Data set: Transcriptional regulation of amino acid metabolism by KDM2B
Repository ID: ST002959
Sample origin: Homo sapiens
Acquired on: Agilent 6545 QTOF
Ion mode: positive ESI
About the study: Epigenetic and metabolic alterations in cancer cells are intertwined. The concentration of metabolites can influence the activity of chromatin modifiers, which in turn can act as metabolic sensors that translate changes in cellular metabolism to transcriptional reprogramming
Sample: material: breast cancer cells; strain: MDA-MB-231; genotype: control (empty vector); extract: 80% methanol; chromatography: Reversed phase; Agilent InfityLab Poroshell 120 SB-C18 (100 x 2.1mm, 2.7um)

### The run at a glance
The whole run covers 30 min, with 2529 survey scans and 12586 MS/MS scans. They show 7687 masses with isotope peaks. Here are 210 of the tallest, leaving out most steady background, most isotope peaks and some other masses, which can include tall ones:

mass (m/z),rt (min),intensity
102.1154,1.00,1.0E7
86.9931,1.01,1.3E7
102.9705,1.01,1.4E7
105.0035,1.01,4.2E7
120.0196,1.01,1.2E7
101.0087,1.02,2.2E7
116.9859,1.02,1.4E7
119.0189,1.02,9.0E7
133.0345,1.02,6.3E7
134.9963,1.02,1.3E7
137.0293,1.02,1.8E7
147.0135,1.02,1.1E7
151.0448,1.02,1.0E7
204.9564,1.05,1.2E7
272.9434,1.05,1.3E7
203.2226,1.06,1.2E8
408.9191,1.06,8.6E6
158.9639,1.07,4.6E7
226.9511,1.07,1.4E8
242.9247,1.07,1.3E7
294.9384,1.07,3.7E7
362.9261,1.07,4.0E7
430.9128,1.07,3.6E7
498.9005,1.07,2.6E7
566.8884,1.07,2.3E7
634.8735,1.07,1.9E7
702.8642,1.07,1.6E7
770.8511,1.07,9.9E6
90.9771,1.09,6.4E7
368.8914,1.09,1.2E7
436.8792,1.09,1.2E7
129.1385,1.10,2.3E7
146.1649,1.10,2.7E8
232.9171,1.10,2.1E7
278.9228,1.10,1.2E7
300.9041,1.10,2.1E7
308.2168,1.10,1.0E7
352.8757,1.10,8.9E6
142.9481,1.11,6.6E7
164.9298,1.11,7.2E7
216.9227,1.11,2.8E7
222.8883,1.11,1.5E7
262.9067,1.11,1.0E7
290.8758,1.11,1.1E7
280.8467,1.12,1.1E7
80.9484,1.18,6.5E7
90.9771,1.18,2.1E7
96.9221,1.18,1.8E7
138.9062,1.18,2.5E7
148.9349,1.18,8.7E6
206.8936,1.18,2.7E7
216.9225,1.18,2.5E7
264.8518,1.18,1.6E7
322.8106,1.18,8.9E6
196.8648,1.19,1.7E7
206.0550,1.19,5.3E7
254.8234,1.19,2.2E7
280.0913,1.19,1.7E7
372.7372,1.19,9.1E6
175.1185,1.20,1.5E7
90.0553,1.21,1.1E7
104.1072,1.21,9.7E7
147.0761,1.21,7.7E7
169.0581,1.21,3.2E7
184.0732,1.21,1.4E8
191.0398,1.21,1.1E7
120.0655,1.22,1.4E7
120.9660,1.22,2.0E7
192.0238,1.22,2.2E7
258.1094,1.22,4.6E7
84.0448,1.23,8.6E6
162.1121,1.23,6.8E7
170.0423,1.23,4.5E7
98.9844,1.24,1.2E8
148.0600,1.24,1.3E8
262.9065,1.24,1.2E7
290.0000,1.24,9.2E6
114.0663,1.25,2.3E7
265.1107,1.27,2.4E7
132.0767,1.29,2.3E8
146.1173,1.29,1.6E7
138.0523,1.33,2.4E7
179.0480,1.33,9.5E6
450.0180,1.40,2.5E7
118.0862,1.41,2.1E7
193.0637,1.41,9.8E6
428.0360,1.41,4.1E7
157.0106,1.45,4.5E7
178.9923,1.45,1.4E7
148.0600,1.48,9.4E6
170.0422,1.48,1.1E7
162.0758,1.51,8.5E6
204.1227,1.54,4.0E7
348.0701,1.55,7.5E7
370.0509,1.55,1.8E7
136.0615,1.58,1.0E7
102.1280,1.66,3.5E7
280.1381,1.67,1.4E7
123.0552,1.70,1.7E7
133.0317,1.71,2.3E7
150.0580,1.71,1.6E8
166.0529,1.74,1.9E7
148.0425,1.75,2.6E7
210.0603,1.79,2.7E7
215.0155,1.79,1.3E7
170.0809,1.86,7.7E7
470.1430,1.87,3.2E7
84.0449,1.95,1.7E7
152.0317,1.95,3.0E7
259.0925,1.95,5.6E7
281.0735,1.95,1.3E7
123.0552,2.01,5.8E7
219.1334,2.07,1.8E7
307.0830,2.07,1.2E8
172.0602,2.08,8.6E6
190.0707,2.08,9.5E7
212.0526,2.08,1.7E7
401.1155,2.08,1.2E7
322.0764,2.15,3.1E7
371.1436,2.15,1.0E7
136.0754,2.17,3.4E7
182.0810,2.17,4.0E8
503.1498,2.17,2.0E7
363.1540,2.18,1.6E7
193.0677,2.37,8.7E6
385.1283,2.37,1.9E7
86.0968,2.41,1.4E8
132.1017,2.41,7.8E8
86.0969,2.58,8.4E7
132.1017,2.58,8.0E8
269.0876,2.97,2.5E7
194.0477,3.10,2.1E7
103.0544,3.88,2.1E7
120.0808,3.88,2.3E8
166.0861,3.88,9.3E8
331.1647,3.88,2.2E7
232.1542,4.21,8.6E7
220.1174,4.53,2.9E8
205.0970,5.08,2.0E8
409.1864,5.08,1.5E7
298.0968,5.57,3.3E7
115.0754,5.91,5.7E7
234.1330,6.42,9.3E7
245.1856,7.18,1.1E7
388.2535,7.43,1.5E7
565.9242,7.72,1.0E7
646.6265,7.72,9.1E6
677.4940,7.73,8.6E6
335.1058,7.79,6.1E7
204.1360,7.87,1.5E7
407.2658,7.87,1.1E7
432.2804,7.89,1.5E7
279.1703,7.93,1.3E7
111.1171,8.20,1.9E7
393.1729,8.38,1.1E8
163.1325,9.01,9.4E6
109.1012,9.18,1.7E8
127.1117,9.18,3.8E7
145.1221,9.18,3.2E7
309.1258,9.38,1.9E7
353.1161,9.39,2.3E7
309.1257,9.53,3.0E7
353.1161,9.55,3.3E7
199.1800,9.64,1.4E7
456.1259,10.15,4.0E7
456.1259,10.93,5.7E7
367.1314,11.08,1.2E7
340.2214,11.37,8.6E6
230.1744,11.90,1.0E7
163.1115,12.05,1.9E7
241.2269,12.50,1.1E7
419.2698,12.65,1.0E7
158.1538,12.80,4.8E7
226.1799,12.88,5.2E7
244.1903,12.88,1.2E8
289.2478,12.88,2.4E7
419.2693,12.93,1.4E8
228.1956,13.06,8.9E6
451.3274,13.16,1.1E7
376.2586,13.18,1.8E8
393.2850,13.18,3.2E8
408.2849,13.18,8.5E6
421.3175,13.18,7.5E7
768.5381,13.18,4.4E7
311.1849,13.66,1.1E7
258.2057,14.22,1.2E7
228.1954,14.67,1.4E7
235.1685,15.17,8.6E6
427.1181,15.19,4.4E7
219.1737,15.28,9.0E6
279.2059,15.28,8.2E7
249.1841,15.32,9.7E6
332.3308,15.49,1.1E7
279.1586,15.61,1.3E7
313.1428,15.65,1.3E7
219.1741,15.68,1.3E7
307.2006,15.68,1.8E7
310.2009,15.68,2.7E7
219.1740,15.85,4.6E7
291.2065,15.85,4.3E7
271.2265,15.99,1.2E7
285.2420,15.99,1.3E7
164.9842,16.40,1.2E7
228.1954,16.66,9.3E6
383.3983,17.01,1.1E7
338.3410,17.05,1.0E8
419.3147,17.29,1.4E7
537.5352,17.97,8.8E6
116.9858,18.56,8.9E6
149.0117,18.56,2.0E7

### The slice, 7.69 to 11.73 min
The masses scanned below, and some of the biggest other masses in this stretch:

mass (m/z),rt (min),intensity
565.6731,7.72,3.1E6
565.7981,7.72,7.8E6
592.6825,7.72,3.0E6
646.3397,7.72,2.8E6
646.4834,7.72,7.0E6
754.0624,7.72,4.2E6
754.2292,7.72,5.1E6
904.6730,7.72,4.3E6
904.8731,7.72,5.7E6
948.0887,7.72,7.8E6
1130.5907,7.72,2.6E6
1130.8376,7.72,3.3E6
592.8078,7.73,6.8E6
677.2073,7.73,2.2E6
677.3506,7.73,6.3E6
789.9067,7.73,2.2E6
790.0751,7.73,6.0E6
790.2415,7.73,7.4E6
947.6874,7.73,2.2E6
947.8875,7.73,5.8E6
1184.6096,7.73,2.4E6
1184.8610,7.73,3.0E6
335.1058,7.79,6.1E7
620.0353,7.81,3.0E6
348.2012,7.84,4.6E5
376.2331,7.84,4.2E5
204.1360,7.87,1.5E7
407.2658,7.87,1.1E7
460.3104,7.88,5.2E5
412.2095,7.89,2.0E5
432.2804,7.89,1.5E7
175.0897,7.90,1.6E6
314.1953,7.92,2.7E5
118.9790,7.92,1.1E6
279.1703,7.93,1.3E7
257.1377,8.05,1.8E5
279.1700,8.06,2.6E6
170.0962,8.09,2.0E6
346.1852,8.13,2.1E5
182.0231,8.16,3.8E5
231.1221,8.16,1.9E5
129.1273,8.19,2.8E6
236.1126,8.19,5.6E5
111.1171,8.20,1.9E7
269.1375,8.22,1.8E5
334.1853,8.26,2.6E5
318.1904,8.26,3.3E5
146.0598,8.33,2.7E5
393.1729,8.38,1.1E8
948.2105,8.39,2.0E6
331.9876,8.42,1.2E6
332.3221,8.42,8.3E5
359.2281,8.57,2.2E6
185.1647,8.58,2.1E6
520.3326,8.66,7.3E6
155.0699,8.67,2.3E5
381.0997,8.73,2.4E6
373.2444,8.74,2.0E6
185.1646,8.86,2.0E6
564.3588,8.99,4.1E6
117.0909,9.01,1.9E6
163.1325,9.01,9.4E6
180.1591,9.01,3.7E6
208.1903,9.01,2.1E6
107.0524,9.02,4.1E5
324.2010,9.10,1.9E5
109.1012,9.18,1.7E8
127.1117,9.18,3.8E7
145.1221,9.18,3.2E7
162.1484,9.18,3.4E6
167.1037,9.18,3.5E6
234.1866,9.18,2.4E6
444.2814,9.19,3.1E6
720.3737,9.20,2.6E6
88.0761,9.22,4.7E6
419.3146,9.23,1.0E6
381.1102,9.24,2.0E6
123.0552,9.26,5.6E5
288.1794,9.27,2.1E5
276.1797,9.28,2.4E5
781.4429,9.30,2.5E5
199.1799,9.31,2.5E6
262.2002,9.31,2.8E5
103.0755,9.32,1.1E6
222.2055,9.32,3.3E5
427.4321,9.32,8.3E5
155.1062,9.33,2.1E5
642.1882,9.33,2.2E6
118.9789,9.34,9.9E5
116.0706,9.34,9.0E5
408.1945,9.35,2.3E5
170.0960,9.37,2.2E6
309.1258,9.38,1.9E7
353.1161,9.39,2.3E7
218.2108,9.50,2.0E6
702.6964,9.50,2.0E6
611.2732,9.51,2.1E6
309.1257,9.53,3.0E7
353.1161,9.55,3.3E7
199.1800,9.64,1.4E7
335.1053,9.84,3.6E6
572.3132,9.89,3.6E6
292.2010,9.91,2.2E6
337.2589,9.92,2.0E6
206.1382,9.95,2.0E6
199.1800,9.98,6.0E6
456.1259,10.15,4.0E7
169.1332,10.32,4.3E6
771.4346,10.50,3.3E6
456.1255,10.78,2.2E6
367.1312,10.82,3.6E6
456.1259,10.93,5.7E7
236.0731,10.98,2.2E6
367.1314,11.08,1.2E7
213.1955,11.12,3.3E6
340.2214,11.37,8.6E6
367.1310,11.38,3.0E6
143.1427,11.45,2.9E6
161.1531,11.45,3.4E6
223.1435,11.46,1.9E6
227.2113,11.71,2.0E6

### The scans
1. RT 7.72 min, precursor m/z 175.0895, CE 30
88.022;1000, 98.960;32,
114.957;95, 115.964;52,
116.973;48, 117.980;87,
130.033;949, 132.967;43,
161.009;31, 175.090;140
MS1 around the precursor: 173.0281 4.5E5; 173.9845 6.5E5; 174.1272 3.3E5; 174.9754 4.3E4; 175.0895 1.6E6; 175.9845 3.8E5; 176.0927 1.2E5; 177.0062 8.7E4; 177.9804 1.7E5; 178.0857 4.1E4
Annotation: Likely formula C7H14N2OS ([M+H]+, ion C7H15N2OS+).
Peak assignments: 88.022 C3H6NS+ (loss of C4H9NO); 130.033 C5H8NOS+ (loss of C2H7N); 175.090 C7H15N2OS+ precursor
Chance of each structure for C7H14N2OS [M+H]+: N,N-dimethylmorpholine-4-carbothioamide, CN(C)C(=S)N1CCOCC1 0.37; none of these 0.63

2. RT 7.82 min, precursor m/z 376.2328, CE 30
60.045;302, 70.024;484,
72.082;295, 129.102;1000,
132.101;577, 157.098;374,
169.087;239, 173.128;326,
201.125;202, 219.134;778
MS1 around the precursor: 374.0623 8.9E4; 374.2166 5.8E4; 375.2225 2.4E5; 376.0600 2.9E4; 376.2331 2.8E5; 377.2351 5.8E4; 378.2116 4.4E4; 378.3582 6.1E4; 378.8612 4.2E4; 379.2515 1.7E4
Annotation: Small ions: 169.087 C9H13O3+, 157.098 C7H13N2O2+, 60.045 C2H6NO+.

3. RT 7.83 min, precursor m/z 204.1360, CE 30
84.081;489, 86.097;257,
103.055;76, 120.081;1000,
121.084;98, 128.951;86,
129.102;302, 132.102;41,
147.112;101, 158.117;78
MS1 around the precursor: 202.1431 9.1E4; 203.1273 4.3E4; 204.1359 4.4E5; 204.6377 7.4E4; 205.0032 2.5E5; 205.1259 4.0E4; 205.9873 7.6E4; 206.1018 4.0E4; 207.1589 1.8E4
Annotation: Likely multiply charged ion. Another ion of the same compound would help confirm this.

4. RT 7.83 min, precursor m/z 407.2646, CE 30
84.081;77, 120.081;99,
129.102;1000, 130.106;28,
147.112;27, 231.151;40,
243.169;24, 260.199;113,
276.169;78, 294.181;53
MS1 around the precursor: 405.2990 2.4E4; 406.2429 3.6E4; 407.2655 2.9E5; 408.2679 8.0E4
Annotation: [M+H]+ of C21H34N4O4; a weak lead is Lys-Phe-Leu, CC(C)CC(NC(=O)C(Cc1ccccc1)NC(=O)C(N)CCCCN)C(=O)O or something close to it. Class: Polypeptides.
Peak assignments: 84.081 C5H10N+; 120.081 C8H10N+; 129.102 C6H13N2O+
Chance of each structure for C21H34N4O4 [M+H]+: Lys-Phe-Leu, CC(C)CC(NC(=O)C(Cc1ccccc1)NC(=O)C(N)CCCCN)C(=O)O 0.08; Lys-Phe-Ile, CCC(C)C(NC(=O)C(Cc1ccccc1)NC(=O)C(N)CCCCN)C(=O)O 0.05; none of these 0.87

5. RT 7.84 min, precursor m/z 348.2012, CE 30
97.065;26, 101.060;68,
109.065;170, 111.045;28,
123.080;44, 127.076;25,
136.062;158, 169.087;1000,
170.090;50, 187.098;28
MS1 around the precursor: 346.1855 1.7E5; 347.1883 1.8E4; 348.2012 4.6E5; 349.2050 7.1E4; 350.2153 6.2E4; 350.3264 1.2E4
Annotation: Formula candidates: C16H30NO7+, score 0.62. Top candidate: [M+NH4]+ of C16H26O7. Under C16H30NO7+: assigned product ions: 169.087 C9H13O3+, 123.080 C8H11O+, 109.065 C7H9O+, 101.060 C5H9O2+.

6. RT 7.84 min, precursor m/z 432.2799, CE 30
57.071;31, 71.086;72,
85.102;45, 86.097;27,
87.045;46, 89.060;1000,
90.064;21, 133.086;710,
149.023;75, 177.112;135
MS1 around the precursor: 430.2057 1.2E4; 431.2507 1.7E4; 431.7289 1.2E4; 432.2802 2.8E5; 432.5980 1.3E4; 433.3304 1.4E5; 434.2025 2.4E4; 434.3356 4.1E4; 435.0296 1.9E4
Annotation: Likely Nonaethylene glycol, OCCOCCOCCOCCOCCOCCOCCOCCOCCO (C18H38O10, [M+NH4]+). Class: Organooxygen compounds.
Peak assignments: 71.086 C5H11+; 85.102 C6H13+; 87.045 C4H7O2+; 89.060 C4H9O2+ (*CCOCCO); 133.086 C6H13O3+ (*CCOCCOCCO); 177.112 C8H17O4+ (*CCOCCOCCOCCO)
Chance of each structure for C18H38O10 [M+NH4]+: Nonaethylene glycol, OCCOCCOCCOCCOCCOCCOCCOCCOCCO 0.86; none of these 0.14

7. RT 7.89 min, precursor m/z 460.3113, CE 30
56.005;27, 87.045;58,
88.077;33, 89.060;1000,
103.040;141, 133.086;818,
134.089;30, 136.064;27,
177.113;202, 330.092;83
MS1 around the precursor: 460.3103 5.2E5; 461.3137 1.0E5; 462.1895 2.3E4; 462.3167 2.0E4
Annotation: Tentatively PEG-10EO, CCOCCOCCOCCOCCOCCOCCOCCOCCOCCO (C20H42O10, [M+NH4]+). Class: Organooxygen compounds.
Peak assignments: 87.045 C4H7O2+; 89.060 C4H9O2+; 103.040 C4H7O3+; 133.086 C6H13O3+; 177.113 C8H17O4+
Chance of each structure for C20H42O10 [M+NH4]+: PEG-10EO, CCOCCOCCOCCOCCOCCOCCOCCOCCOCCO 0.52; none of these 0.48

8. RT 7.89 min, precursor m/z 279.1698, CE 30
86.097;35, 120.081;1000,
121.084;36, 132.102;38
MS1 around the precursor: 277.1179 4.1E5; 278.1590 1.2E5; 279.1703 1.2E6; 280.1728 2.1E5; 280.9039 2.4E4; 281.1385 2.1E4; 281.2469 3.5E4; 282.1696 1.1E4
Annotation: [M+H]+ of C15H22N2O3; a weak lead is H-Phe-Leu-OH, CC(C)CC(NC(=O)C(N)Cc1ccccc1)C(=O)O or something close to it. Class: Carboxylic acids and derivatives.
Peak assignments: 120.081 C8H10N+

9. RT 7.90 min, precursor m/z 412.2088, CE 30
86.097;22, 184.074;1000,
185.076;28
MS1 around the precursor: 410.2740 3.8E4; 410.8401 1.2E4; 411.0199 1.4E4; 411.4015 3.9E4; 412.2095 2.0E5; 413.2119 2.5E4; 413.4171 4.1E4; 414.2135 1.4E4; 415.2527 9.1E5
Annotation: A weak lead: LPC 9:1;O, C17H34NO8P, [M+H]+.
Peak assignments: 184.074 C5H15NO4P+

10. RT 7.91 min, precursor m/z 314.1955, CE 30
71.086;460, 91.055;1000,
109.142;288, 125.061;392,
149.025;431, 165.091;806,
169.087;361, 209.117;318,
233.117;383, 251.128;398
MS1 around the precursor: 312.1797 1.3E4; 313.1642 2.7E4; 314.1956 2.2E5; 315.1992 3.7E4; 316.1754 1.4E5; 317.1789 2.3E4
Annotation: Ion formula probably C16H28NO5+.
Peak assignments: 71.086 C5H11+; 91.055 C7H7+; 125.061 C7H9O2+; 149.025 C8H5O3+; 165.091 C10H13O2+; 169.087 C9H13O3+; 209.117 C12H17O3+; 251.128 C14H19O4+
Chance of each structure for C16H24O5 [M+NH4]+: c1cc2cc(c1)COCCOCCOCCOCCOC2 0.14; COC(CC1OC1C(O)C(C)OCc1ccccc1)OC 0.04; none of these 0.82

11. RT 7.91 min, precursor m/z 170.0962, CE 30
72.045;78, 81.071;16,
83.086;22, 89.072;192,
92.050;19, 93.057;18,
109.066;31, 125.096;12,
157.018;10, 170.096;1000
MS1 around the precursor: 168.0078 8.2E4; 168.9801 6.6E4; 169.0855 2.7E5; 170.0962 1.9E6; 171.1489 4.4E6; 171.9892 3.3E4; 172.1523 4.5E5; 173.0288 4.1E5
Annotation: Composition C12H12N+; not identified further.

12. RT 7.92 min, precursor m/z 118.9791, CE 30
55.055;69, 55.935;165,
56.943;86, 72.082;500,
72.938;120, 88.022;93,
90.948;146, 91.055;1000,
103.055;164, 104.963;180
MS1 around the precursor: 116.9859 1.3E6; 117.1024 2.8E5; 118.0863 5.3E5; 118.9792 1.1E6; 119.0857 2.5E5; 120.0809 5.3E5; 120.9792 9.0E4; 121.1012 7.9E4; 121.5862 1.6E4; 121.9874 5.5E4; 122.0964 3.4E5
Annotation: Likely inorganic or metal-containing ion. A better scan would help confirm this.

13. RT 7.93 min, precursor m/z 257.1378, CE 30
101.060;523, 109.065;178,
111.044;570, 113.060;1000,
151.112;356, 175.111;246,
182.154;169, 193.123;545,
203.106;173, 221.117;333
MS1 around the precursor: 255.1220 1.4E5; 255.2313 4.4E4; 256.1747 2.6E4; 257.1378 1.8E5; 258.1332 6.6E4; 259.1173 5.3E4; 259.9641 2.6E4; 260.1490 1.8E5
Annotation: Composition C13H21O5+; not identified further. Another ion of the same compound would help confirm this.
Peak assignments: 101.060 C5H9O2+; 109.065 C7H9O+; 111.044 C6H7O2+; 113.060 C6H9O2+; 151.112 C10H15O+; 175.111 C12H15O+; 193.123 C12H17O2+ (loss of CH2O2 + H2O); 203.106 C13H15O2+ (loss of 3 H2O); 221.117 C13H17O3+ (loss of 2 H2O)

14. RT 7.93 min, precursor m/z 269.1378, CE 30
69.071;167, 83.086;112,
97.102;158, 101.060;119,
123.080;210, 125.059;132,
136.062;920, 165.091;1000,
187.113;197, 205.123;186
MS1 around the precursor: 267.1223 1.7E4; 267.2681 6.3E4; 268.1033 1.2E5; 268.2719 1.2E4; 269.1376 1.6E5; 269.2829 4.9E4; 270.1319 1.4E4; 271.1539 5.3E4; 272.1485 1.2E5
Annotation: Ion formula probably C14H21O5+. Another ion of the same compound would help confirm this.
Peak assignments: 69.071 C5H9+; 83.086 C6H11+; 97.102 C7H13+; 101.060 C5H9O2+; 123.080 C8H11O+; 125.059 C7H9O2+; 165.091 C10H13O2+; 187.113 C13H15O+; 205.123 C13H17O2+ (loss of CH2O2 + H2O)

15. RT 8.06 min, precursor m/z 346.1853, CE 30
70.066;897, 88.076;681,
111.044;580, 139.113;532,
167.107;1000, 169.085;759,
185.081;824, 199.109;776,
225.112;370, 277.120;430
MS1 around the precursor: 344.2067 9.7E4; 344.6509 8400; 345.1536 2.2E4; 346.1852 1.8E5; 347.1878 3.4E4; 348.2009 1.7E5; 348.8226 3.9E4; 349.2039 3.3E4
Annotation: Composition C16H28NO7+; not identified further.
Peak assignments: 111.044 C6H7O2+; 139.113 C9H15O+; 167.107 C10H15O2+; 185.081 C9H13O4+; 225.112 C12H17O4+

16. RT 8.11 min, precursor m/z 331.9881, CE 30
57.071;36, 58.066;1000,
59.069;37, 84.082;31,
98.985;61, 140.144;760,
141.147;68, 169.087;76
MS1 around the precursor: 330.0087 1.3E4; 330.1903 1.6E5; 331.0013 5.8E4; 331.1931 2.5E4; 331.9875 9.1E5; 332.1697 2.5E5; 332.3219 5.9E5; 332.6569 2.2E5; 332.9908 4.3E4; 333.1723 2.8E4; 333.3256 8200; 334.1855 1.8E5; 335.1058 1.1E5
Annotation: Unassigned. The spectrum may be mixed.

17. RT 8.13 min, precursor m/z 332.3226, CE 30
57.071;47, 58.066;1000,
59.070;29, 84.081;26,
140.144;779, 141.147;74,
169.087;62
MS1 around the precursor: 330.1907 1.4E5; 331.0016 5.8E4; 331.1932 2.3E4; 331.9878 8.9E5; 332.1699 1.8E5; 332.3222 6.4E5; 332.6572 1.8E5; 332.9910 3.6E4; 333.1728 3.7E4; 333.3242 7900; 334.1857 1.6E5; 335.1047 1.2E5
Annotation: Unknown. The spectrum may be mixed.

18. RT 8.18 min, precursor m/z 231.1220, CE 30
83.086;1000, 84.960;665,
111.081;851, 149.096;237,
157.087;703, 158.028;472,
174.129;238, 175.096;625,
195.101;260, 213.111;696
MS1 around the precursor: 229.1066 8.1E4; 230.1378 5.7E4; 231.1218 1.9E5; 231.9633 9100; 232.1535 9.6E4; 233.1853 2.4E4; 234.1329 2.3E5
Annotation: Composition C11H19O5+; not identified further. May be an in-source fragment.
Peak assignments: 83.086 C6H11+; 111.081 C7H11O+; 157.087 C8H13O3+ (loss of C3H6O2); 195.101 C11H15O3+ (loss of 2 H2O)

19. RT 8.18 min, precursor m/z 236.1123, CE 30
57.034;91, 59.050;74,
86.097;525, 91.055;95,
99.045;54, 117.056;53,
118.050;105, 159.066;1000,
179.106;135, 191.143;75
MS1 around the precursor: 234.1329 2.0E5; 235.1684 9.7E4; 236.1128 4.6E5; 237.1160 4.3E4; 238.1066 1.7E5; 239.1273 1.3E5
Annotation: Composition C9H18NO6+; not identified further.
Peak assignments: 57.034 C3H5O+; 59.050 C3H7O+; 91.055 C7H7+; 99.045 C5H7O2+; 117.056 C5H9O3+; 159.066 C7H11O4+ (loss of C2H7NO2)

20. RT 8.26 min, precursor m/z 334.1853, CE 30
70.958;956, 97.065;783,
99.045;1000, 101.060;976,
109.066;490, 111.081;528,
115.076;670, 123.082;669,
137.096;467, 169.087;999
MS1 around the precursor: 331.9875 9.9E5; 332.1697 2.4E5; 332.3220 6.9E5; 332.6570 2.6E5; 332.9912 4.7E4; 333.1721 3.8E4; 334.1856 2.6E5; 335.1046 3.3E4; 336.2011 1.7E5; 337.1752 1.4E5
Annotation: Ion formula probably C15H28NO7+.
Peak assignments: 97.065 C6H9O+; 99.045 C5H7O2+; 101.060 C5H9O2+; 109.066 C7H9O+; 111.081 C7H11O+; 115.076 C6H11O2+; 123.082 C8H11O+; 137.096 C9H13O+; 169.087 C9H13O3+

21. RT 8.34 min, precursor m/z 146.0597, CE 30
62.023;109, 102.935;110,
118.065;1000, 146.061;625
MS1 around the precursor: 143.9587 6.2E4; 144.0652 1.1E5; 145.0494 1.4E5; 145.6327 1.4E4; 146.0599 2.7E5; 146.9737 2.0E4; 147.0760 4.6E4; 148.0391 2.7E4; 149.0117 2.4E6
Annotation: Composition C9H8NO+; not identified further.
Peak assignments: 118.065 C8H8N+ (loss of CO); 146.061 C9H8NO+ precursor

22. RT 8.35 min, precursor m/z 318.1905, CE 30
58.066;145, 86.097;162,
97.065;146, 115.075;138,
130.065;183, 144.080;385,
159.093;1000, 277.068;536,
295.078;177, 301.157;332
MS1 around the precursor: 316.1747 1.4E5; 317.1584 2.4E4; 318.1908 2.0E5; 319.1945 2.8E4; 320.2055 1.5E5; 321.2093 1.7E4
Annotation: Ion formula probably C15H28NO6+. A better scan would help confirm this. Some main peaks are unassigned, so the spectrum may be mixed.

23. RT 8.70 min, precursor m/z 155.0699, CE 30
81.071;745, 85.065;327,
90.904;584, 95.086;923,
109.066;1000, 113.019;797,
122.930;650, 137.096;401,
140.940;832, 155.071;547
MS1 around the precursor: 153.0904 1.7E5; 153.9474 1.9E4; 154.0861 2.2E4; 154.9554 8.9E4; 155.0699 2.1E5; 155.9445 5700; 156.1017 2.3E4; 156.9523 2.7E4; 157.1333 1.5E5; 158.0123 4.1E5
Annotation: Composition C8H11O3+; not identified further.
Peak assignments: 81.071 C6H9+ (loss of C2H2O3); 85.065 C5H9O+ (loss of C3H2O2); 109.066 C7H9O+ (loss of CH2O2); 155.071 C8H11O3+ precursor

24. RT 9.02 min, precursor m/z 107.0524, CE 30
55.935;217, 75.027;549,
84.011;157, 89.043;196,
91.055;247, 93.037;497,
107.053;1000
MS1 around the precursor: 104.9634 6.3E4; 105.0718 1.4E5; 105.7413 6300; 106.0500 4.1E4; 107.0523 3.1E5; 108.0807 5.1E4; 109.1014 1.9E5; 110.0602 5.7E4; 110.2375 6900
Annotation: Likely formula C4H10OS ([M+H]+, ion C4H11OS+).
Peak assignments: 75.027 C3H7S+ (loss of CH4O); 89.043 C4H9S+ (loss of H2O); 93.037 C3H9OS+ (loss of CH2); 107.053 C4H11OS+ precursor
Chance of each structure for C4H10OS [M+H]+: Methionol, CSCCCO 0.33; none of these 0.67

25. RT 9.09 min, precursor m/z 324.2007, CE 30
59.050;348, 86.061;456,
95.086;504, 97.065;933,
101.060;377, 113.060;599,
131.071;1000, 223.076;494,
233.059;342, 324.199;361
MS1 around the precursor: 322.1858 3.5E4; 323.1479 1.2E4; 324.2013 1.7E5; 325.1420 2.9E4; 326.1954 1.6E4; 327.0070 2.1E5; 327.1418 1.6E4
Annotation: Composition C14H30NO7+; not identified further.
Peak assignments: 59.050 C3H7O+; 95.086 C7H11+; 97.065 C6H9O+; 101.060 C5H9O2+; 113.060 C6H9O2+; 131.071 C6H11O3+; 324.199 C14H30NO7+ precursor

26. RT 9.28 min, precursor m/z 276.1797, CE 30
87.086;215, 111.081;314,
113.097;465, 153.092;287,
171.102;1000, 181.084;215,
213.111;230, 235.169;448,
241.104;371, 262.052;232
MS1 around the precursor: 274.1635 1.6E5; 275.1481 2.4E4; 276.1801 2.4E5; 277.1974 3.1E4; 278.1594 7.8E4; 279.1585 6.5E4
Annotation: Ion formula probably C13H26NO5+.

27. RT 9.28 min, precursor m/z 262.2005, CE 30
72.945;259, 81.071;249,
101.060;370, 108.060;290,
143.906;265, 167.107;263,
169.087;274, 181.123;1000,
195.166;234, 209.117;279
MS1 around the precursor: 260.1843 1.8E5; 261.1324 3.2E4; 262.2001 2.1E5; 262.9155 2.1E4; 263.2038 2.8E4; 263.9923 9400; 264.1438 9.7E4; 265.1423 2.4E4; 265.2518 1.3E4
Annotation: Ion formula probably C13H28NO4+.
Peak assignments: 81.071 C6H9+; 101.060 C5H9O2+; 167.107 C10H15O2+; 181.123 C11H17O2+

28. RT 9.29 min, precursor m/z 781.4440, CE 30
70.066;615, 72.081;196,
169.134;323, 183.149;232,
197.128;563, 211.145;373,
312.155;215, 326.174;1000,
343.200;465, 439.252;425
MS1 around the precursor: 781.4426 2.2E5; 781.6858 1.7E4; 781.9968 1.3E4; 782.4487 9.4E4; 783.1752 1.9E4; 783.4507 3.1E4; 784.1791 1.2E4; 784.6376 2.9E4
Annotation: Small ions: 169.134 C9H17N2O+, 72.081 C4H10N+.

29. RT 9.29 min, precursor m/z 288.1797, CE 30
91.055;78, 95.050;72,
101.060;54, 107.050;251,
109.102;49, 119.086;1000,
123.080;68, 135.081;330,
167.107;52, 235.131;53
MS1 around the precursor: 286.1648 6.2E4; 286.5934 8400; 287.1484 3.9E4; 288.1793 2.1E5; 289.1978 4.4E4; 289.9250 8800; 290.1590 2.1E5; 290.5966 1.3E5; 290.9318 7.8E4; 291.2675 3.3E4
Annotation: Likely formula C14H22O5 ([M+NH4]+, ion C14H26NO5+).
Peak assignments: 91.055 C7H7+; 95.050 C6H7O+; 101.060 C5H9O2+; 107.050 C7H7O+; 109.102 C8H13+; 119.086 C9H11+; 123.080 C8H11O+; 135.081 C9H11O+; 167.107 C10H15O2+

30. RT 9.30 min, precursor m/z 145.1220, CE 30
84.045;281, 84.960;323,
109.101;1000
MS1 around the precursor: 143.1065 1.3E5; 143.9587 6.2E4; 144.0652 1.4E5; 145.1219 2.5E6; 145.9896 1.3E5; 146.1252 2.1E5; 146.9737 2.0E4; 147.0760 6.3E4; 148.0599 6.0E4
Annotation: Likely formula C8H16O2 ([M+H]+, ion C8H17O2+).
Peak assignments: 109.101 C8H13+ (loss of 2 H2O)

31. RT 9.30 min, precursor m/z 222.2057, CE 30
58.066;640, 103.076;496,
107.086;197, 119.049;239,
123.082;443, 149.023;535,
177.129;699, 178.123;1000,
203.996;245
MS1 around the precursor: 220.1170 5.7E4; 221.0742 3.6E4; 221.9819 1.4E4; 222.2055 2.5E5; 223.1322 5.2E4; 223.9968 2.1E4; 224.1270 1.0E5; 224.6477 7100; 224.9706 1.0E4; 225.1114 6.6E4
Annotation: Unassigned.

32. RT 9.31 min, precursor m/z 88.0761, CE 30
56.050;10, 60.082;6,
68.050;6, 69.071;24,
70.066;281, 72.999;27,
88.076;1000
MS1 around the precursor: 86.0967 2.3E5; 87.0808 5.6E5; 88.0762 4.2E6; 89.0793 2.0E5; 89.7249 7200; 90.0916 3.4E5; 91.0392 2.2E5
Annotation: Composition C4H10NO+; not identified further.
Peak assignments: 70.066 C4H8N+ (loss of H2O); 88.076 C4H10NO+ precursor
Chance of each structure: Diethanolamine, OCCNCCO as [M+H-H2O]+ 0.28; 1,2-dimethylaziridin-2-ol, CN1CC1(C)O as [M+H]+ 0.05; 2-(1-Aziridinyl)ethanol, OCCN1CC1 as [M+H]+ 0.04; none of these 0.63

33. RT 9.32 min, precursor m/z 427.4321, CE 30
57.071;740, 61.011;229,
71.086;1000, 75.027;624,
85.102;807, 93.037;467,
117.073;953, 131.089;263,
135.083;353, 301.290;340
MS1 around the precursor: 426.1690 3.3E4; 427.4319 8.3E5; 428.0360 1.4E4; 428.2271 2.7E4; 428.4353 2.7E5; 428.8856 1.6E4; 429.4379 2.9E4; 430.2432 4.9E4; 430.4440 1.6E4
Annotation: Small ions: 85.102 C6H13+, 71.086 C5H11+.

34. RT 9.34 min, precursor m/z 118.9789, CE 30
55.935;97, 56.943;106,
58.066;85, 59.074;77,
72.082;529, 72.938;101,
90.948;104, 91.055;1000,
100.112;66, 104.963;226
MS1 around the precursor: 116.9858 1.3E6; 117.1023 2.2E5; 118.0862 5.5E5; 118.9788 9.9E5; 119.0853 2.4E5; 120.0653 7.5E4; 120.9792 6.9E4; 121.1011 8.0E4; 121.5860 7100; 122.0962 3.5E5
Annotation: Likely inorganic or metal-containing ion. A better scan would help confirm this.

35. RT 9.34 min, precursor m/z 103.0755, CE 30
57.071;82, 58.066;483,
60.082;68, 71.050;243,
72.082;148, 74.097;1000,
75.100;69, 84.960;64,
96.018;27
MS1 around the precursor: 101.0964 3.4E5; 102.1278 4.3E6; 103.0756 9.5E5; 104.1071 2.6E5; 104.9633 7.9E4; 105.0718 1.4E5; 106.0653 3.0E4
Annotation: Ion formula probably C5H11O2+.

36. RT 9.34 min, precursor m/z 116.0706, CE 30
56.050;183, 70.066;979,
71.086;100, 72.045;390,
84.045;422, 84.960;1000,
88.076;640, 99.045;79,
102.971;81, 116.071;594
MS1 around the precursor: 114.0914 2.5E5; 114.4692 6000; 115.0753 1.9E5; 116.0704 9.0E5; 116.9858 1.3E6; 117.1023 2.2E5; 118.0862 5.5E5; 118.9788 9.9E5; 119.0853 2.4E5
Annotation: Likely formula C5H9NO2 ([M+H]+, ion C5H10NO2+).
Peak assignments: 56.050 C3H6N+ (loss of C2H4O2); 70.066 C4H8N+ (loss of CH2O2); 72.045 C3H6NO+ (loss of C2H4O); 84.045 C4H6NO+ (loss of CH4O); 88.076 C4H10NO+ (loss of CO); 99.045 C5H7O2+ (loss of NH3); 116.071 C5H10NO2+ precursor

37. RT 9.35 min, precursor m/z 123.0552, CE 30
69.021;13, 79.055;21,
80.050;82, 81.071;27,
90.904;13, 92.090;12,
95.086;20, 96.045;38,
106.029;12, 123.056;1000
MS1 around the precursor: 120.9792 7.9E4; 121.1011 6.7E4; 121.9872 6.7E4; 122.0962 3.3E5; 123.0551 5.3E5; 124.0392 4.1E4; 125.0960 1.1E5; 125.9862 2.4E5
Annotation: Tentatively Nicotinamide, NC(=O)c1cccnc1 (C6H6N2O, [M+H]+). Class: Pyridines and derivatives.
Peak assignments: 80.050 C5H6N+ (loss of HNCO); 96.045 C5H6NO+ (loss of HCN); 106.029 C6H4NO+ (loss of NH3); 123.056 C6H7N2O+ precursor
Chance of each structure for C6H6N2O [M+H]+: Nicotinamide, NC(=O)c1cccnc1 0.62; none of these 0.38

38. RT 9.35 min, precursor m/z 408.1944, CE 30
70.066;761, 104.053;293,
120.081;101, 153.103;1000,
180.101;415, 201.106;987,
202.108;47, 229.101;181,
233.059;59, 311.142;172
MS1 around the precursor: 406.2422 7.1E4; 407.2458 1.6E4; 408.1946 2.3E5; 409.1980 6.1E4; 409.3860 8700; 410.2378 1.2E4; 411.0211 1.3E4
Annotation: Likely formula C20H29N3O4S ([M+H]+, ion C20H30N3O4S+). Class: Carboxylic acids and derivatives.
Peak assignments: 70.066 C4H8N+; 104.053 C4H10NS+; 120.081 C8H10N+; 153.103 C8H13N2O+; 201.106 C9H17N2OS+; 233.059 C8H13N2O4S+
Chance of each structure for C20H29N3O4S [M+H]+: COC(=O)C(Cc1ccccc1)NC(=O)C(CCSC)NC(=O)C1CCCN1 (in silico) 0.22; none of these 0.78

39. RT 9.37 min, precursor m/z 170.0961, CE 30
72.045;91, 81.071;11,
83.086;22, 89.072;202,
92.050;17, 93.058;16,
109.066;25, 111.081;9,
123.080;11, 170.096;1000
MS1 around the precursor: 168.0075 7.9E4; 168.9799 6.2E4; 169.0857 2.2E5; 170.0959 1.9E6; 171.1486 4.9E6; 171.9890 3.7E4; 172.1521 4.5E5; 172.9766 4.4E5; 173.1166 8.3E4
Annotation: Composition C12H12N+; not identified further.

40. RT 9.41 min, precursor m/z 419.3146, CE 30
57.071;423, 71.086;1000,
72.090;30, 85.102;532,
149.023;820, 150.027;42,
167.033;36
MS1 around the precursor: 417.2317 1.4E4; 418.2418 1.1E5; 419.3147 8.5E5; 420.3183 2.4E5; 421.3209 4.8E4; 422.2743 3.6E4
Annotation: Small ions: 85.102 C6H13+, 71.086 C5H11+.

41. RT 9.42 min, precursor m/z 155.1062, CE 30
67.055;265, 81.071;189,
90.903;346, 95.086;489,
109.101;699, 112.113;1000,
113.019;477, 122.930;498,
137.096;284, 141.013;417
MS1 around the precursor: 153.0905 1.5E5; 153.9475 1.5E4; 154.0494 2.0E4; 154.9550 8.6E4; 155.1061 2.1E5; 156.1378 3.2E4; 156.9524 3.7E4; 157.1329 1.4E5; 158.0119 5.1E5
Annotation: Composition C9H15O2+; not identified further. May be an in-source fragment. Some main peaks are unassigned, so the spectrum may be mixed.

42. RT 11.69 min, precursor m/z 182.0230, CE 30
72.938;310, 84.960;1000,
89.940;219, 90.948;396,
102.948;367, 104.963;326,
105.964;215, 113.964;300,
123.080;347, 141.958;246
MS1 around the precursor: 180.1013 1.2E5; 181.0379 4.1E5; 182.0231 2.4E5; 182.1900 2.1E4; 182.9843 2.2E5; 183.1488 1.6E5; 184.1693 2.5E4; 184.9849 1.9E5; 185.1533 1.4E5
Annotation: Likely inorganic or metal-containing ion.

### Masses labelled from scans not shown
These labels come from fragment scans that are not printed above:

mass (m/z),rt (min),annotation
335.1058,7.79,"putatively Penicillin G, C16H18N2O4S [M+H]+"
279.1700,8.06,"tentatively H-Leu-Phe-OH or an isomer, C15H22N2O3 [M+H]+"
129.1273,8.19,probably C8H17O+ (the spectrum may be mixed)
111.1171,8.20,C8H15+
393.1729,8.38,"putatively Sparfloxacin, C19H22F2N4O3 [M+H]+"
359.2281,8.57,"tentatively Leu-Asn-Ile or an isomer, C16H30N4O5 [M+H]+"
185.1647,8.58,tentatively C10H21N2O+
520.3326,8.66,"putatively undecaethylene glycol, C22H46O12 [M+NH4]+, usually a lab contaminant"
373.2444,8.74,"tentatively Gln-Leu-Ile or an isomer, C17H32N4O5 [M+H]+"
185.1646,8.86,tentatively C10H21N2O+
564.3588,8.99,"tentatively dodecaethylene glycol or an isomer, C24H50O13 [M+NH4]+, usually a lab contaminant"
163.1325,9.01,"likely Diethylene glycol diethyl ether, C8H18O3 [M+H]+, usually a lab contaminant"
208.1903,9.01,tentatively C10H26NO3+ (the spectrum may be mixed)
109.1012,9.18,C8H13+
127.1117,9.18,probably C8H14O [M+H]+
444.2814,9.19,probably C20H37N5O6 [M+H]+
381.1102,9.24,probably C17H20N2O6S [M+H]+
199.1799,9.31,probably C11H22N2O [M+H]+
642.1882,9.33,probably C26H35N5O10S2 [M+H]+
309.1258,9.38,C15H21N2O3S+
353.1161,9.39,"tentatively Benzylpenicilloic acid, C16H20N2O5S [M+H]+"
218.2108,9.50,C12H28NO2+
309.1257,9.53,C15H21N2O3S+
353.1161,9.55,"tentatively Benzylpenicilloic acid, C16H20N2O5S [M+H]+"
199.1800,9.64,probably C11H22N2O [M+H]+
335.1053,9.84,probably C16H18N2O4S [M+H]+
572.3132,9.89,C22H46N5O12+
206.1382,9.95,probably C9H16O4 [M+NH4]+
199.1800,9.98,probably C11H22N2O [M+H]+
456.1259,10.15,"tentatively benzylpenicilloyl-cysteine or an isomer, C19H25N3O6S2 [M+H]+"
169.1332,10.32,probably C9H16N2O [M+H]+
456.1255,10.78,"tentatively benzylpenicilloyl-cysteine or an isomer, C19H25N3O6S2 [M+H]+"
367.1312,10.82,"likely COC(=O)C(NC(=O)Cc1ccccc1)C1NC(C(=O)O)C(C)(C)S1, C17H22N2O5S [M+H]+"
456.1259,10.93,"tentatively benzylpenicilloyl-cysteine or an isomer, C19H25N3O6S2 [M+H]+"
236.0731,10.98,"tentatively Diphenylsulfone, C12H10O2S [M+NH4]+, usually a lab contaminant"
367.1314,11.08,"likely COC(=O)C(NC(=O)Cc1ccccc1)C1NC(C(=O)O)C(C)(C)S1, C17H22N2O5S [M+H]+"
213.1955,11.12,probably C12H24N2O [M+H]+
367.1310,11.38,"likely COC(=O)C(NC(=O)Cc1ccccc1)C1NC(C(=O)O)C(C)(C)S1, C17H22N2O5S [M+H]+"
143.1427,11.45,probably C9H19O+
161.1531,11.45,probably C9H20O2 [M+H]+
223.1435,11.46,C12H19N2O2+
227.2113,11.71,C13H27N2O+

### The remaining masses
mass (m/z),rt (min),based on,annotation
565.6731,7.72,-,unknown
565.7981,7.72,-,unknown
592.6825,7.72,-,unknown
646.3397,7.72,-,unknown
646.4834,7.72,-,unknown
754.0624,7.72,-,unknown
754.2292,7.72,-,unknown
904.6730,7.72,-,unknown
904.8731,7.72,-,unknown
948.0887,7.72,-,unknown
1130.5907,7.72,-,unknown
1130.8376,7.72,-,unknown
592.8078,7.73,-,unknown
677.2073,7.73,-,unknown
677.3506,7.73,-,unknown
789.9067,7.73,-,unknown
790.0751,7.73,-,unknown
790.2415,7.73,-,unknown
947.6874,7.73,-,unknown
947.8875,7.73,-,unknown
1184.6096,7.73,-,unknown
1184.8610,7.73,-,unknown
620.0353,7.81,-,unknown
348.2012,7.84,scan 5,unknown
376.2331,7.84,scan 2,unknown
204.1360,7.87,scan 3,probably a multiply charged ion
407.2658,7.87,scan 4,"tentatively Lys-Phe-Leu or an isomer, C21H34N4O4 [M+H]+"
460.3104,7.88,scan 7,"tentatively PEG-10EO, C20H42O10 [M+NH4]+, usually a lab contaminant"
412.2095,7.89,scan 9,"tentatively LPC 9:1;O, C17H34NO8P [M+H]+"
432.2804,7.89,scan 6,"likely Nonaethylene glycol, C18H38O10 [M+NH4]+, usually a lab contaminant"
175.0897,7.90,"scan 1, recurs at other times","probably C7H14N2OS [M+H]+ (perhaps background, or a peak's tail)"
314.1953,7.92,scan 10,tentatively C16H28NO5+
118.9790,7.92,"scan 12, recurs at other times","probably an inorganic or metal-containing ion (perhaps background, or a peak's tail)"
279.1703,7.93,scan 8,"tentatively H-Phe-Leu-OH or an isomer, C15H22N2O3 [M+H]+"
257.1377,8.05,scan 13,probably C13H21O5+
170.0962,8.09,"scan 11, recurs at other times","probably C12H12N+ (perhaps background, or a peak's tail)"
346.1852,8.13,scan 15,C16H28NO7+
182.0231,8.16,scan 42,probably an inorganic or metal-containing ion
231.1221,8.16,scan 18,C11H19O5+
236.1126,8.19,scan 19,C9H18NO6+
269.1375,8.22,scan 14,tentatively C14H21O5+
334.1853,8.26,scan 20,tentatively C15H28NO7+
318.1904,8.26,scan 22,tentatively C15H28NO6+ (the spectrum may be mixed)
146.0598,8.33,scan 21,C9H8NO+
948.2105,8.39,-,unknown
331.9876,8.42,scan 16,unknown
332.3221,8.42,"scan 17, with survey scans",probably an isotope peak of 331.9876
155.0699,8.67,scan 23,C8H11O3+
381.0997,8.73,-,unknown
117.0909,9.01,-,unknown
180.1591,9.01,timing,"probably [M+NH4]+ of the molecule that gives 163.1325 (likely Diethylene glycol diethyl ether), usually a lab contaminant"
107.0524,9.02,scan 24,probably C4H10OS [M+H]+
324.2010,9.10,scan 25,C14H30NO7+
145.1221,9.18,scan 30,probably C8H16O2 [M+H]+
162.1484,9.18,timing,probably [M+NH4]+ of the molecule that gives 145.1221 (C8H16O2)
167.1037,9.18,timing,probably [M+Na]+ of the molecule that gives 145.1221 (C8H16O2)
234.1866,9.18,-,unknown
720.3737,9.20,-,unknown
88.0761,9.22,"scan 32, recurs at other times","C4H10NO+ (perhaps background, or a peak's tail)"
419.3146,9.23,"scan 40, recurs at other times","unknown (perhaps background, or a peak's tail)"
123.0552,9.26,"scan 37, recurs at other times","tentatively Nicotinamide, C6H6N2O [M+H]+ (perhaps background, or a peak's tail)"
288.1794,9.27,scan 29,probably C14H22O5 [M+NH4]+
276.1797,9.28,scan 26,tentatively C13H26NO5+
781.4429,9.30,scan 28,unknown
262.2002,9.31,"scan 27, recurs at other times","tentatively C13H28NO4+ (perhaps background, or a peak's tail)"
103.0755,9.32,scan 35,tentatively C5H11O2+
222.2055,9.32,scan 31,unknown
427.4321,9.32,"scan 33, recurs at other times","unknown (perhaps background, or a peak's tail)"
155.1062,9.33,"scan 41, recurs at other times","probably C9H15O2+ (the spectrum may be mixed) (perhaps background, or a peak's tail)"
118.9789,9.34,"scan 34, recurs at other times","probably an inorganic or metal-containing ion (perhaps background, or a peak's tail)"
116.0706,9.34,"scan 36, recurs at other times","probably C5H9NO2 [M+H]+ (perhaps background, or a peak's tail)"
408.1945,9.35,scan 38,probably C20H29N3O4S [M+H]+
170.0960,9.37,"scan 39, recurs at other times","probably C12H12N+ (perhaps background, or a peak's tail)"
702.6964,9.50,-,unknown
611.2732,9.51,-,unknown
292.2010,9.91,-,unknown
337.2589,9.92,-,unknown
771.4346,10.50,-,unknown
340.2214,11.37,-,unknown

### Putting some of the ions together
- At 9.01 min, 2 masses probably come from one molecule, likely Diethylene glycol diethyl ether (C8H18O3), usually a lab contaminant: 163.1325 [M+H]+ and 180.1591 [M+NH4]+.
- At 9.18 min, 3 masses probably come from one molecule, C8H16O2: 145.1221 [M+H]+, 167.1037 [M+Na]+ and 162.1484 [M+NH4]+.